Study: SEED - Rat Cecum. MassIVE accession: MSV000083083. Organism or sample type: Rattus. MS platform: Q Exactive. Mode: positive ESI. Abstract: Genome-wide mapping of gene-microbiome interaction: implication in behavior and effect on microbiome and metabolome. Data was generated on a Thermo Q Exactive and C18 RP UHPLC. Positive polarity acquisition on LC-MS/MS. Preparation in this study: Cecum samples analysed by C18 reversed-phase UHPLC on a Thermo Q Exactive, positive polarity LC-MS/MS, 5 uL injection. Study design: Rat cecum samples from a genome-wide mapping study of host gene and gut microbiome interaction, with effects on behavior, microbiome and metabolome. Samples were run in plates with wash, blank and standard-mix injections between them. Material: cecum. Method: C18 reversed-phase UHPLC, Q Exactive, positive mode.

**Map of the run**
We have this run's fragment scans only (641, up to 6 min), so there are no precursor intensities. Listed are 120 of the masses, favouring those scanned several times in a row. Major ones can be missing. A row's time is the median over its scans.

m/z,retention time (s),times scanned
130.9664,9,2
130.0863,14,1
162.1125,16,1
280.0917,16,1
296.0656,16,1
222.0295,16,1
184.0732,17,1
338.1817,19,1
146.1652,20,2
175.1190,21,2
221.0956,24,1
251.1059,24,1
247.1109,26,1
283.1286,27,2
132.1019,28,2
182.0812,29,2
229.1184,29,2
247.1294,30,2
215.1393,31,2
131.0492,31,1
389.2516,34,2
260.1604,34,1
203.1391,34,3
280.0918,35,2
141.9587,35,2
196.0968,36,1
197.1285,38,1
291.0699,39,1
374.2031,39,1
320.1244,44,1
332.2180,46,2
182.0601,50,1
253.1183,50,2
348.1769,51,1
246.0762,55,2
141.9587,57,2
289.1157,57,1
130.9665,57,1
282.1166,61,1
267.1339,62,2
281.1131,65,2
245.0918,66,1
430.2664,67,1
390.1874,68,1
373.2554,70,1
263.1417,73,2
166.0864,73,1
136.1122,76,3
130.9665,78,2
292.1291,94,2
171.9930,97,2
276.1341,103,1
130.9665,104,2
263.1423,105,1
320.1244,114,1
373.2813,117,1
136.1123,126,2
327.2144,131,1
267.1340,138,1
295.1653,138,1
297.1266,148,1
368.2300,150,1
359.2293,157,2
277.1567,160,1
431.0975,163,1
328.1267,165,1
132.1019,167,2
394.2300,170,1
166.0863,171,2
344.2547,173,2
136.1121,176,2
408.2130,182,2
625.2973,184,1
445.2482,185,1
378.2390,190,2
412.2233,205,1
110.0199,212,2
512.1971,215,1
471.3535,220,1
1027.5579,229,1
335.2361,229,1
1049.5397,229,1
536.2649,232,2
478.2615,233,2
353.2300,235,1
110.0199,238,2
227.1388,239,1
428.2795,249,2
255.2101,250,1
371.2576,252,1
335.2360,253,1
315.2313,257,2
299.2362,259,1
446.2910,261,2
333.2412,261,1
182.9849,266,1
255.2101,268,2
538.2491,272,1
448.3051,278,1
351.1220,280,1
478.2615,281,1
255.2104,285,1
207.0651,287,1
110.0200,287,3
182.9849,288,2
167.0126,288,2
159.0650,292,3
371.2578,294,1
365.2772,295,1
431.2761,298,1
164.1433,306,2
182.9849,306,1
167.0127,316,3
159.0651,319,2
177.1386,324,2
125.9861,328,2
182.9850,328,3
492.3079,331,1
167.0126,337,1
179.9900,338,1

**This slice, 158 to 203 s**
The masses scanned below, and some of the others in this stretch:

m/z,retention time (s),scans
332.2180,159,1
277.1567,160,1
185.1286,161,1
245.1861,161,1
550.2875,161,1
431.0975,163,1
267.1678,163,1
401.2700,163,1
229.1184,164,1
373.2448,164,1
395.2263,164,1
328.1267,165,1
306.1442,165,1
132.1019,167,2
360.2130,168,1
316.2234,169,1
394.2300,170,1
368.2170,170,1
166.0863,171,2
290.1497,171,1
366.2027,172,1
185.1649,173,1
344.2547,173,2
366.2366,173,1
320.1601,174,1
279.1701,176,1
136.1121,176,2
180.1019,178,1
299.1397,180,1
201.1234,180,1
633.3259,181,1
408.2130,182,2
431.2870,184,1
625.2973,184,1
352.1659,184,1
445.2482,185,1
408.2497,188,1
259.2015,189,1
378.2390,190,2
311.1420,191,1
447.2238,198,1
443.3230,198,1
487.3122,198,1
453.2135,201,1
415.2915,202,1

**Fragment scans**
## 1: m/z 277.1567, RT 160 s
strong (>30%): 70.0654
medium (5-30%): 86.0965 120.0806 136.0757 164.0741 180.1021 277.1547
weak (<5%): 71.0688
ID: Small ions: 86.0965 C5H12N+, 70.0654 C4H8N+. Commonly read as 86.0965 (leucine or isoleucine immonium), 70.0654 (proline immonium), though other structures fit. Candidate ion formulas, none certain: C12H25N2O3S+ 0.25. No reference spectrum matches. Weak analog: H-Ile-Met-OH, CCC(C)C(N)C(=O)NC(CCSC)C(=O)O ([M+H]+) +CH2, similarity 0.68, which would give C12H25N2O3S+.

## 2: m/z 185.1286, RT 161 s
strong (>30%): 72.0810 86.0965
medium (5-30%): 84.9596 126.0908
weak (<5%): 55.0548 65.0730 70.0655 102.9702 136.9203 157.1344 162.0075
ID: Ion formula C9H17N2O2+; adduct and structure open. Confidence 1.00. Class: Carboxylic acids and derivatives.
Peaks:
157.1344: C8H17N2O+ (loss of CO)
126.0908: C7H12NO+ (loss of C2H5NO)
86.0965: C5H12N+ (loss of C4H5NO2)
72.0810: C4H10N+
70.0655: C4H8N+

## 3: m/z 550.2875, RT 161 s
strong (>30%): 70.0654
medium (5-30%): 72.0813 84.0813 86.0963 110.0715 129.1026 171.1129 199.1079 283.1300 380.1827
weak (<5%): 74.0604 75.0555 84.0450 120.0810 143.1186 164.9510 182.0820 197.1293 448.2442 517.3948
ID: Ion formula probably C24H41N5NaO8+. This ion alone may not settle the call. Confidence 0.50.
Peaks:
199.1079: C9H15N2O3+
171.1129: C8H15N2O2+
129.1026: C6H13N2O+
120.0810: C8H10N+
110.0715: C5H8N3+
86.0963: C5H12N+
84.0813: C5H10N+
72.0813: C4H10N+
70.0654: C4H8N+

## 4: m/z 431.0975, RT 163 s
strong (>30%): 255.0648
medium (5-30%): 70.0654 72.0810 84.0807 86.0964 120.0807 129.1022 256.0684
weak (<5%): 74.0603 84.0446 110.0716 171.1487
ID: Losses from the precursor: C6H8O6 to 255.0648. Small ions: 129.1022 C6H13N2O+, 120.0807 C8H10N+, 86.0964 C5H12N+, 84.0807 C5H10N+, 72.0810 C4H10N+, 70.0654 C4H8N+. Commonly read as 86.0964 (leucine or isoleucine immonium), 70.0654 (proline immonium), though other structures fit. Formula: undetermined. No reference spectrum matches.

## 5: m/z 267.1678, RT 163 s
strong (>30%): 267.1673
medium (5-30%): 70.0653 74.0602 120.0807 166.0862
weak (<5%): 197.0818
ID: Ion C12H24N2NaO3+, likely [M+Na]+ of C12H24N2O3; structure open. Confidence 0.93. Class: Carboxylic acids and derivatives. This ion alone may not settle the call.
Peaks:
267.1673: precursor
166.0862: C9H12NO2+
120.0807: C8H10N+
74.0602: C3H8NO+
70.0653: C4H8N+

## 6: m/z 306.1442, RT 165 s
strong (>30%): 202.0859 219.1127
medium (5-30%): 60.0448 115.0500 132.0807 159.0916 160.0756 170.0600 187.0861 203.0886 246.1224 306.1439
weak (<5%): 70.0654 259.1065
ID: Likely COC(=O)C(Cc1c[nH]c2ccccc12)NC(=O)C(N)CO or a close isomer (C15H19N3O4, [M+H]+). Confidence 0.75. Class: Carboxylic acids and derivatives.
Peaks:
306.1439: precursor
246.1224: C13H16N3O2+ (loss of C2H4O2)
219.1127: C12H15N2O2+ (loss of C3H5NO2)
202.0859: C12H12NO2+
187.0861: C11H11N2O+
170.0600: C11H8NO+
160.0756: C10H10NO+
159.0916: C10H11N2+
132.0807: C9H10N+
115.0500: C4H7N2O2+
60.0448: C2H6NO+

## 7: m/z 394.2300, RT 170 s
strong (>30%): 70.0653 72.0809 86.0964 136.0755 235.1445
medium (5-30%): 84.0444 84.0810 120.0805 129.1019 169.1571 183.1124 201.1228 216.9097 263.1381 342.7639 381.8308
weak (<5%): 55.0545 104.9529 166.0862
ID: Small ions: 120.0805 C8H10N+, 86.0964 C5H12N+, 84.0810 C5H10N+, 84.0444 C4H6NO+, 72.0809 C4H10N+, 70.0653 C4H8N+. Commonly read as 86.0964 (leucine or isoleucine immonium), 84.0810 (lysine or pipecolate immonium), 70.0653 (proline immonium), though other structures fit. Formula: undetermined. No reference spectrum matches.

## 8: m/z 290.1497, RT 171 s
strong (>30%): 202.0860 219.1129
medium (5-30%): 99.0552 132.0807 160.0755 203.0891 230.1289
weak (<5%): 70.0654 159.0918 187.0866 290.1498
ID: Likely COC(=O)C(Cc1c[nH]c2ccccc12)NC(=O)C(C)N or a close isomer (C15H19N3O3, [M+H]+). Confidence 0.77.
Peaks:
290.1498: precursor
230.1289: C13H16N3O+ (loss of C2H4O2)
219.1129: C12H15N2O2+ (loss of C3H5NO)
202.0860: C12H12NO2+ (loss of C3H8N2O)
187.0866: C11H11N2O+
160.0755: C10H10NO+
132.0807: C9H10N+
99.0552: C4H7N2O+

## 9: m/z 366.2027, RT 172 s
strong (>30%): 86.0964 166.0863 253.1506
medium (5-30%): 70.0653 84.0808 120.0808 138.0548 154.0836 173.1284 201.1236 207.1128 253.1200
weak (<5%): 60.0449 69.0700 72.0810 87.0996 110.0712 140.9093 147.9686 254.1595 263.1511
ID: Ion C18H28N3O5+, likely [M+H]+ of C18H27N3O5; structure open. Confidence 0.99.
Peaks:
253.1200: C15H15N3O+•
207.1128: C11H15N2O2+
201.1236: C9H17N2O3+
173.1284: C8H17N2O2+
166.0863: C9H12NO2+
138.0548: C7H8NO2+
120.0808: C8H10N+
86.0964: C5H12N+
84.0808: C5H10N+
70.0653: C4H8N+
69.0700: C5H9+
60.0449: C2H6NO+
Possible structures for C18H27N3O5 [M+H]+ (probability):
50% Ile-Ser-Phe, CCC(C)C(N)C(=O)NC(CO)C(=O)NC(Cc1ccccc1)C(=O)O
12% Leu-Ser-Phe, CC(C)CC(N)C(=O)NC(CO)C(=O)NC(Cc1ccccc1)C(=O)O
38% none of these

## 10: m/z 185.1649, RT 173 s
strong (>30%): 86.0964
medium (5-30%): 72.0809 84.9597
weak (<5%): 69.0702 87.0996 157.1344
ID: Ion formula C10H21N2O+; adduct and structure open. Confidence 1.00.
Peaks:
86.0964: C5H12N+ (loss of C5H9NO)
72.0809: C4H10N+
69.0702: C5H9+

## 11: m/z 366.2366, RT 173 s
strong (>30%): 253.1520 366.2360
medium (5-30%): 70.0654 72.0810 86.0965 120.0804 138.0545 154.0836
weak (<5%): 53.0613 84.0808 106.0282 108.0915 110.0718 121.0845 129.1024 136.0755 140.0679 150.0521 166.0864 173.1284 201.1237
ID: Ion C17H33N3NaO4+, likely [M+Na]+ of C17H33N3O4; structure open. Confidence 0.92.
Peaks:
366.2360: precursor
253.1520: C11H22N2NaO3+
201.1237: C9H17N2O3+
166.0864: C9H12NO2+
154.0836: C6H13NNaO2+
150.0521: C6H9NNaO2+
140.0679: C5H11NNaO2+
138.0545: C7H8NO2+
136.0755: C8H10NO+
120.0804: C8H10N+
86.0965: C5H12N+
84.0808: C5H10N+
72.0810: C4H10N+
70.0654: C4H8N+

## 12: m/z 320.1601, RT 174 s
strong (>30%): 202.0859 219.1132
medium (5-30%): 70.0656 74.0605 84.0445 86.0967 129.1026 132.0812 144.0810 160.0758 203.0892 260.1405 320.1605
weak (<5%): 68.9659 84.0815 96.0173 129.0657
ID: Likely COC(=O)C(Cc1c[nH]c2ccccc12)NC(=O)C(N)C(C)O or a close isomer (C16H21N3O4, [M+H]+). Confidence 0.73.
Peaks:
320.1605: precursor
219.1132: C12H15N2O2+
202.0859: C12H12NO2+
160.0758: C10H10NO+
144.0810: C10H10N+
132.0812: C9H10N+
129.1026: C6H13N2O+
129.0657: C5H9N2O2+
86.0967: C5H12N+
84.0815: C5H10N+
84.0445: C4H6NO+
74.0605: C3H8NO+
70.0656: C4H8N+

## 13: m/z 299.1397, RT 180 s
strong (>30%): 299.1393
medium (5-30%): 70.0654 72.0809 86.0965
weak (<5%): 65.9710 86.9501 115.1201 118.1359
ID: Ion C12H24N2NaO3S+, likely [M+Na]+ of C12H24N2O3S; structure open. This ion alone may not settle the call. Confidence 0.93.
Peaks:
299.1393: precursor
86.9501: NaO2S+
86.0965: C5H12N+
72.0809: C4H10N+
70.0654: C4H8N+

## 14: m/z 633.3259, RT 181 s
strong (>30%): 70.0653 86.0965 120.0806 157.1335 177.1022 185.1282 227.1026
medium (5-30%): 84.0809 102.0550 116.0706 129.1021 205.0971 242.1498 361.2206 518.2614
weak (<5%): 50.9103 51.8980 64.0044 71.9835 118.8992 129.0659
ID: Ion C30H45N6O9+, likely [M+H]+ of C30H44N6O9; structure open. Confidence 0.93.
Peaks:
518.2614: C25H36N5O7+
242.1498: C11H20N3O3+
227.1026: C10H15N2O4+
205.0971: C11H13N2O2+
185.1282: C9H17N2O2+
177.1022: C10H13N2O+
157.1335: C8H17N2O+
129.1021: C6H13N2O+
129.0659: C5H9N2O2+
120.0806: C8H10N+
116.0706: C5H10NO2+
102.0550: C4H8NO2+
86.0965: C5H12N+
84.0809: C5H10N+
70.0653: C4H8N+
Possible structures for C30H44N6O9 [M+H]+ (probability):
11% CC(C)CC(N)C(=O)NC(C)C(=O)NCC(=O)NC(Cc1ccccc1)C(=O)NC(CCC(=O)O)C(=O)N1CCCC1C(=O)O (in silico)
89% none of these

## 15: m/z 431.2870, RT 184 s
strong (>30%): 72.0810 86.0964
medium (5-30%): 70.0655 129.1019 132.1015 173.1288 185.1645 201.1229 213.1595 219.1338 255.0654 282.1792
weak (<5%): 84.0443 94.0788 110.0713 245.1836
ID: Ion C20H39N4O6+, likely [M+H]+ of C20H38N4O6; structure open. Confidence 0.96.
Peaks:
219.1338: C9H19N2O4+
213.1595: C11H21N2O2+
201.1229: C9H17N2O3+
185.1645: C10H21N2O+
173.1288: C8H17N2O2+
132.1015: C6H14NO2+
129.1019: C6H13N2O+
110.0713: C5H8N3+
86.0964: C5H12N+
72.0810: C4H10N+
70.0655: C4H8N+

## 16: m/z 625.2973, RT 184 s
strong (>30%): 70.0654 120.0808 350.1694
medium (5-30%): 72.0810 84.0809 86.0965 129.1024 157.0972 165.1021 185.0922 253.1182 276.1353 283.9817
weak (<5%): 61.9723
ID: [M+H]+ of C31H40N6O8; a weak lead is NC(=O)CCC(NC(=O)C(N)Cc1ccccc1)C(=O)N1CCCC1C(=O)NC(CO)C(=O)NC(Cc1ccccc1)C(=O)O or something close to it. Confidence 0.60. Class: Carboxylic acids and derivatives.
Peaks:
185.0922: C8H13N2O3+
165.1021: C9H13N2O+
157.0972: C7H13N2O2+
129.1024: C6H13N2O+
120.0808: C8H10N+
86.0965: C5H12N+
84.0809: C5H10N+
72.0810: C4H10N+
70.0654: C4H8N+

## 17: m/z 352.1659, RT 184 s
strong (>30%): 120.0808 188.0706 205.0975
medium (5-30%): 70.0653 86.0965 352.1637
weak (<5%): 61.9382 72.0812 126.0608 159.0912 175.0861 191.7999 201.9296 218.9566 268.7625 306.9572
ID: [M+H]+ of H-phe-trp-oh (C20H21N3O3); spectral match. NC(Cc1ccccc1)C(=O)NC(Cc1c[nH]c2ccccc12)C(=O)O.
Peaks:
352.1637: precursor
205.0975: C11H13N2O2+ from *NC(Cc1c[nH]c2ccccc12)C(=O)O
188.0706: C11H10NO2+ from *C(Cc1c[nH]c2ccccc12)C(=O)O
175.0861: C10H11N2O+
159.0912: C10H11N2+ tryptophan immonium
120.0808: C8H10N+ phenylalanine immonium
86.0965: C5H12N+
72.0812: C4H10N+
70.0653: C4H8N+

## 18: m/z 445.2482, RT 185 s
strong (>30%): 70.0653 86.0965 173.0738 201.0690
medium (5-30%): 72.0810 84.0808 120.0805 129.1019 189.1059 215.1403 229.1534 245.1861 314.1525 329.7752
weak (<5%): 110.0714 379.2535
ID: Ion formula probably C20H37N4O5S+. Confidence 0.56.
Peaks:
314.1525: C14H24N3O3S+
245.1861: C12H25N2O3+
229.1534: C11H21N2O3+
189.1059: C8H17N2OS+
173.0738: C7H13N2OS+
129.1019: C6H13N2O+
120.0805: C8H10N+
110.0714: C5H8N3+
86.0965: C5H12N+
84.0808: C5H10N+
72.0810: C4H10N+
70.0653: C4H8N+

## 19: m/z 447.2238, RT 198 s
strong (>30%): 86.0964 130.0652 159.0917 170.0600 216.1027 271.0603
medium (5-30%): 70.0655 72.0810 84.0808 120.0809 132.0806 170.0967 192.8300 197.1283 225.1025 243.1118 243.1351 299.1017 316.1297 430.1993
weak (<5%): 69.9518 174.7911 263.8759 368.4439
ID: [M+H]+ of C22H30N4O6; a weak lead is CCC(C)C(NC(=O)C(CCC(=O)O)NC(=O)C(N)Cc1c[nH]c2ccccc12)C(=O)O or something close to it. Confidence 0.52.
Peaks:
316.1297: C16H18N3O4+
299.1017: C16H15N2O4+
271.0603: C15H11O5+
243.1351: C11H19N2O4+
243.1118: C14H15N2O2+
225.1025: C14H13N2O+
216.1027: C13H14NO2+
197.1283: C10H17N2O2+
170.0967: C12H12N+
170.0600: C11H8NO+
159.0917: C10H11N2+
132.0806: C9H10N+
130.0652: C9H8N+
120.0809: C8H10N+
86.0964: C5H12N+
84.0808: C5H10N+
72.0810: C4H10N+
70.0655: C4H8N+
Possible structures for C22H30N4O6 [M+H]+ (probability):
25% CCC(C)C(NC(=O)C(CCC(=O)O)NC(=O)C(N)Cc1c[nH]c2ccccc12)C(=O)O
6% CC(C)CC(NC(=O)C(CCC(=O)O)NC(=O)C(N)Cc1c[nH]c2ccccc12)C(=O)O
69% none of these

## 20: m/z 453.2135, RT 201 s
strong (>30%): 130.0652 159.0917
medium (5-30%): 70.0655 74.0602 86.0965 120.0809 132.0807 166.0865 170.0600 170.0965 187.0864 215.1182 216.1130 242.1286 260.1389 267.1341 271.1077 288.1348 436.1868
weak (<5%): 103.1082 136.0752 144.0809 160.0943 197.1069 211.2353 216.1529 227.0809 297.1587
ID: Likely CC(O)C(NC(=O)C(N)Cc1c[nH]c2ccccc12)C(=O)NC(Cc1ccccc1)C(=O)O or a close isomer (C24H28N4O5, [M+H]+). Confidence 0.75.
Peaks:
436.1868: C24H26N3O5+ (loss of NH3)
288.1348: C15H18N3O3+
271.1077: C15H15N2O3+
267.1341: C13H19N2O4+
260.1389: C14H18N3O2+
242.1286: C14H16N3O+
216.1130: C12H14N3O+
215.1182: C13H15N2O+
197.1069: C13H13N2+
187.0864: C11H11N2O+
170.0965: C12H12N+
170.0600: C11H8NO+
166.0865: C9H12NO2+
159.0917: C10H11N2+
144.0809: C10H10N+
132.0807: C9H10N+
130.0652: C9H8N+
120.0809: C8H10N+
86.0965: C5H12N+
74.0602: C3H8NO+
70.0655: C4H8N+

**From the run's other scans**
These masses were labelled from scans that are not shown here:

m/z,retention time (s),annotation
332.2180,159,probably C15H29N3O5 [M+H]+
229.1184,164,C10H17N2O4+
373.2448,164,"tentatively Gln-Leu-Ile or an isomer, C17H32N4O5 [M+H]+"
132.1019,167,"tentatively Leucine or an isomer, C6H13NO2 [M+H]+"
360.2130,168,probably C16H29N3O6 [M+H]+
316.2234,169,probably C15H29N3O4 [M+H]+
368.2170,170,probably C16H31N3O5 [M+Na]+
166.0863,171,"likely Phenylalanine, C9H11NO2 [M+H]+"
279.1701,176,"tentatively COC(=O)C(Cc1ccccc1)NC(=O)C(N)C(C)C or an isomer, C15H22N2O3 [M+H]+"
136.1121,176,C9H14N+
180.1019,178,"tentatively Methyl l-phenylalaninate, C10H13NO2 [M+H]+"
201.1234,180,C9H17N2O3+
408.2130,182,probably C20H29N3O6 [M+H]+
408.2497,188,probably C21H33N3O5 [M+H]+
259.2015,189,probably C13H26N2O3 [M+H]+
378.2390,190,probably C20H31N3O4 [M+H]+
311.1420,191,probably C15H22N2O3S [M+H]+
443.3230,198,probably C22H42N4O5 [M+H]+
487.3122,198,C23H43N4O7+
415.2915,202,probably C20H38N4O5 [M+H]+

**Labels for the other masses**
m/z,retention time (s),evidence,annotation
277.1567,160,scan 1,unlabelled
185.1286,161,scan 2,C9H17N2O2+
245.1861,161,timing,probably [M+H]+ of the molecule that gives 267.1678 (C12H24N2O3)
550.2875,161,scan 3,tentatively C24H41N5NaO8+
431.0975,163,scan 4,unlabelled
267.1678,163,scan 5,probably C12H24N2O3 [M+Na]+
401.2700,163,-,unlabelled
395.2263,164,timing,probably [M+Na]+ of the molecule that gives 373.2448 (tentatively Gln-Leu-Ile or an isomer)
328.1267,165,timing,probably [M+Na]+ of the molecule that gives 306.1442 (likely COC(=O)C(Cc1c[nH]c2ccccc12)NC(=O)C(N)CO or an isomer)
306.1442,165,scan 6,"likely COC(=O)C(Cc1c[nH]c2ccccc12)NC(=O)C(N)CO or an isomer, C15H19N3O4 [M+H]+"
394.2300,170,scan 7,unlabelled
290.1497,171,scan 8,"likely COC(=O)C(Cc1c[nH]c2ccccc12)NC(=O)C(C)N or an isomer, C15H19N3O3 [M+H]+"
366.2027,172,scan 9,probably C18H27N3O5 [M+H]+
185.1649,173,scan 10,C10H21N2O+
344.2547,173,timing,probably [M+H]+ of the molecule that gives 366.2366 (C17H33N3O4)
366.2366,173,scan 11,probably C17H33N3O4 [M+Na]+
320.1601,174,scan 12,"likely COC(=O)C(Cc1c[nH]c2ccccc12)NC(=O)C(N)C(C)O or an isomer, C16H21N3O4 [M+H]+"
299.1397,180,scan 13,probably C12H24N2O3S [M+Na]+
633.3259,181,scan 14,probably C30H44N6O9 [M+H]+
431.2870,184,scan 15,probably C20H38N4O6 [M+H]+
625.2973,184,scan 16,"tentatively NC(=O)CCC(NC(=O)C(N)Cc1ccccc1)C(=O)N1CCCC1C(=O)NC(CO)C(=O)NC(Cc1ccccc1)C(=O)O or an isomer, C31H40N6O8 [M+H]+"
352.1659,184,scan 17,"putatively H-phe-trp-oh, C20H21N3O3 [M+H]+"
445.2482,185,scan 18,tentatively C20H37N4O5S+
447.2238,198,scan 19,"tentatively CCC(C)C(NC(=O)C(CCC(=O)O)NC(=O)C(N)Cc1c[nH]c2ccccc12)C(=O)O or an isomer, C22H30N4O6 [M+H]+"
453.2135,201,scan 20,"likely CC(O)C(NC(=O)C(N)Cc1c[nH]c2ccccc12)C(=O)NC(Cc1ccccc1)C(=O)O or an isomer, C24H28N4O5 [M+H]+"

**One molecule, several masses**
- At 163 s, 2 masses probably come from one molecule, C12H24N2O3: 267.1678 [M+Na]+ and 245.1861 [M+H]+.
- At 164 s, 2 masses probably come from one molecule, tentatively Gln-Leu-Ile or an isomer (C17H32N4O5): 373.2448 [M+H]+ and 395.2263 [M+Na]+.
- At 165 s, 2 masses probably come from one molecule, likely COC(=O)C(Cc1c[nH]c2ccccc12)NC(=O)C(N)CO or an isomer (C15H19N3O4): 306.1442 [M+H]+ and 328.1267 [M+Na]+.
- At 173 s, 2 masses probably come from one molecule, C17H33N3O4: 366.2366 [M+Na]+ and 344.2547 [M+H]+.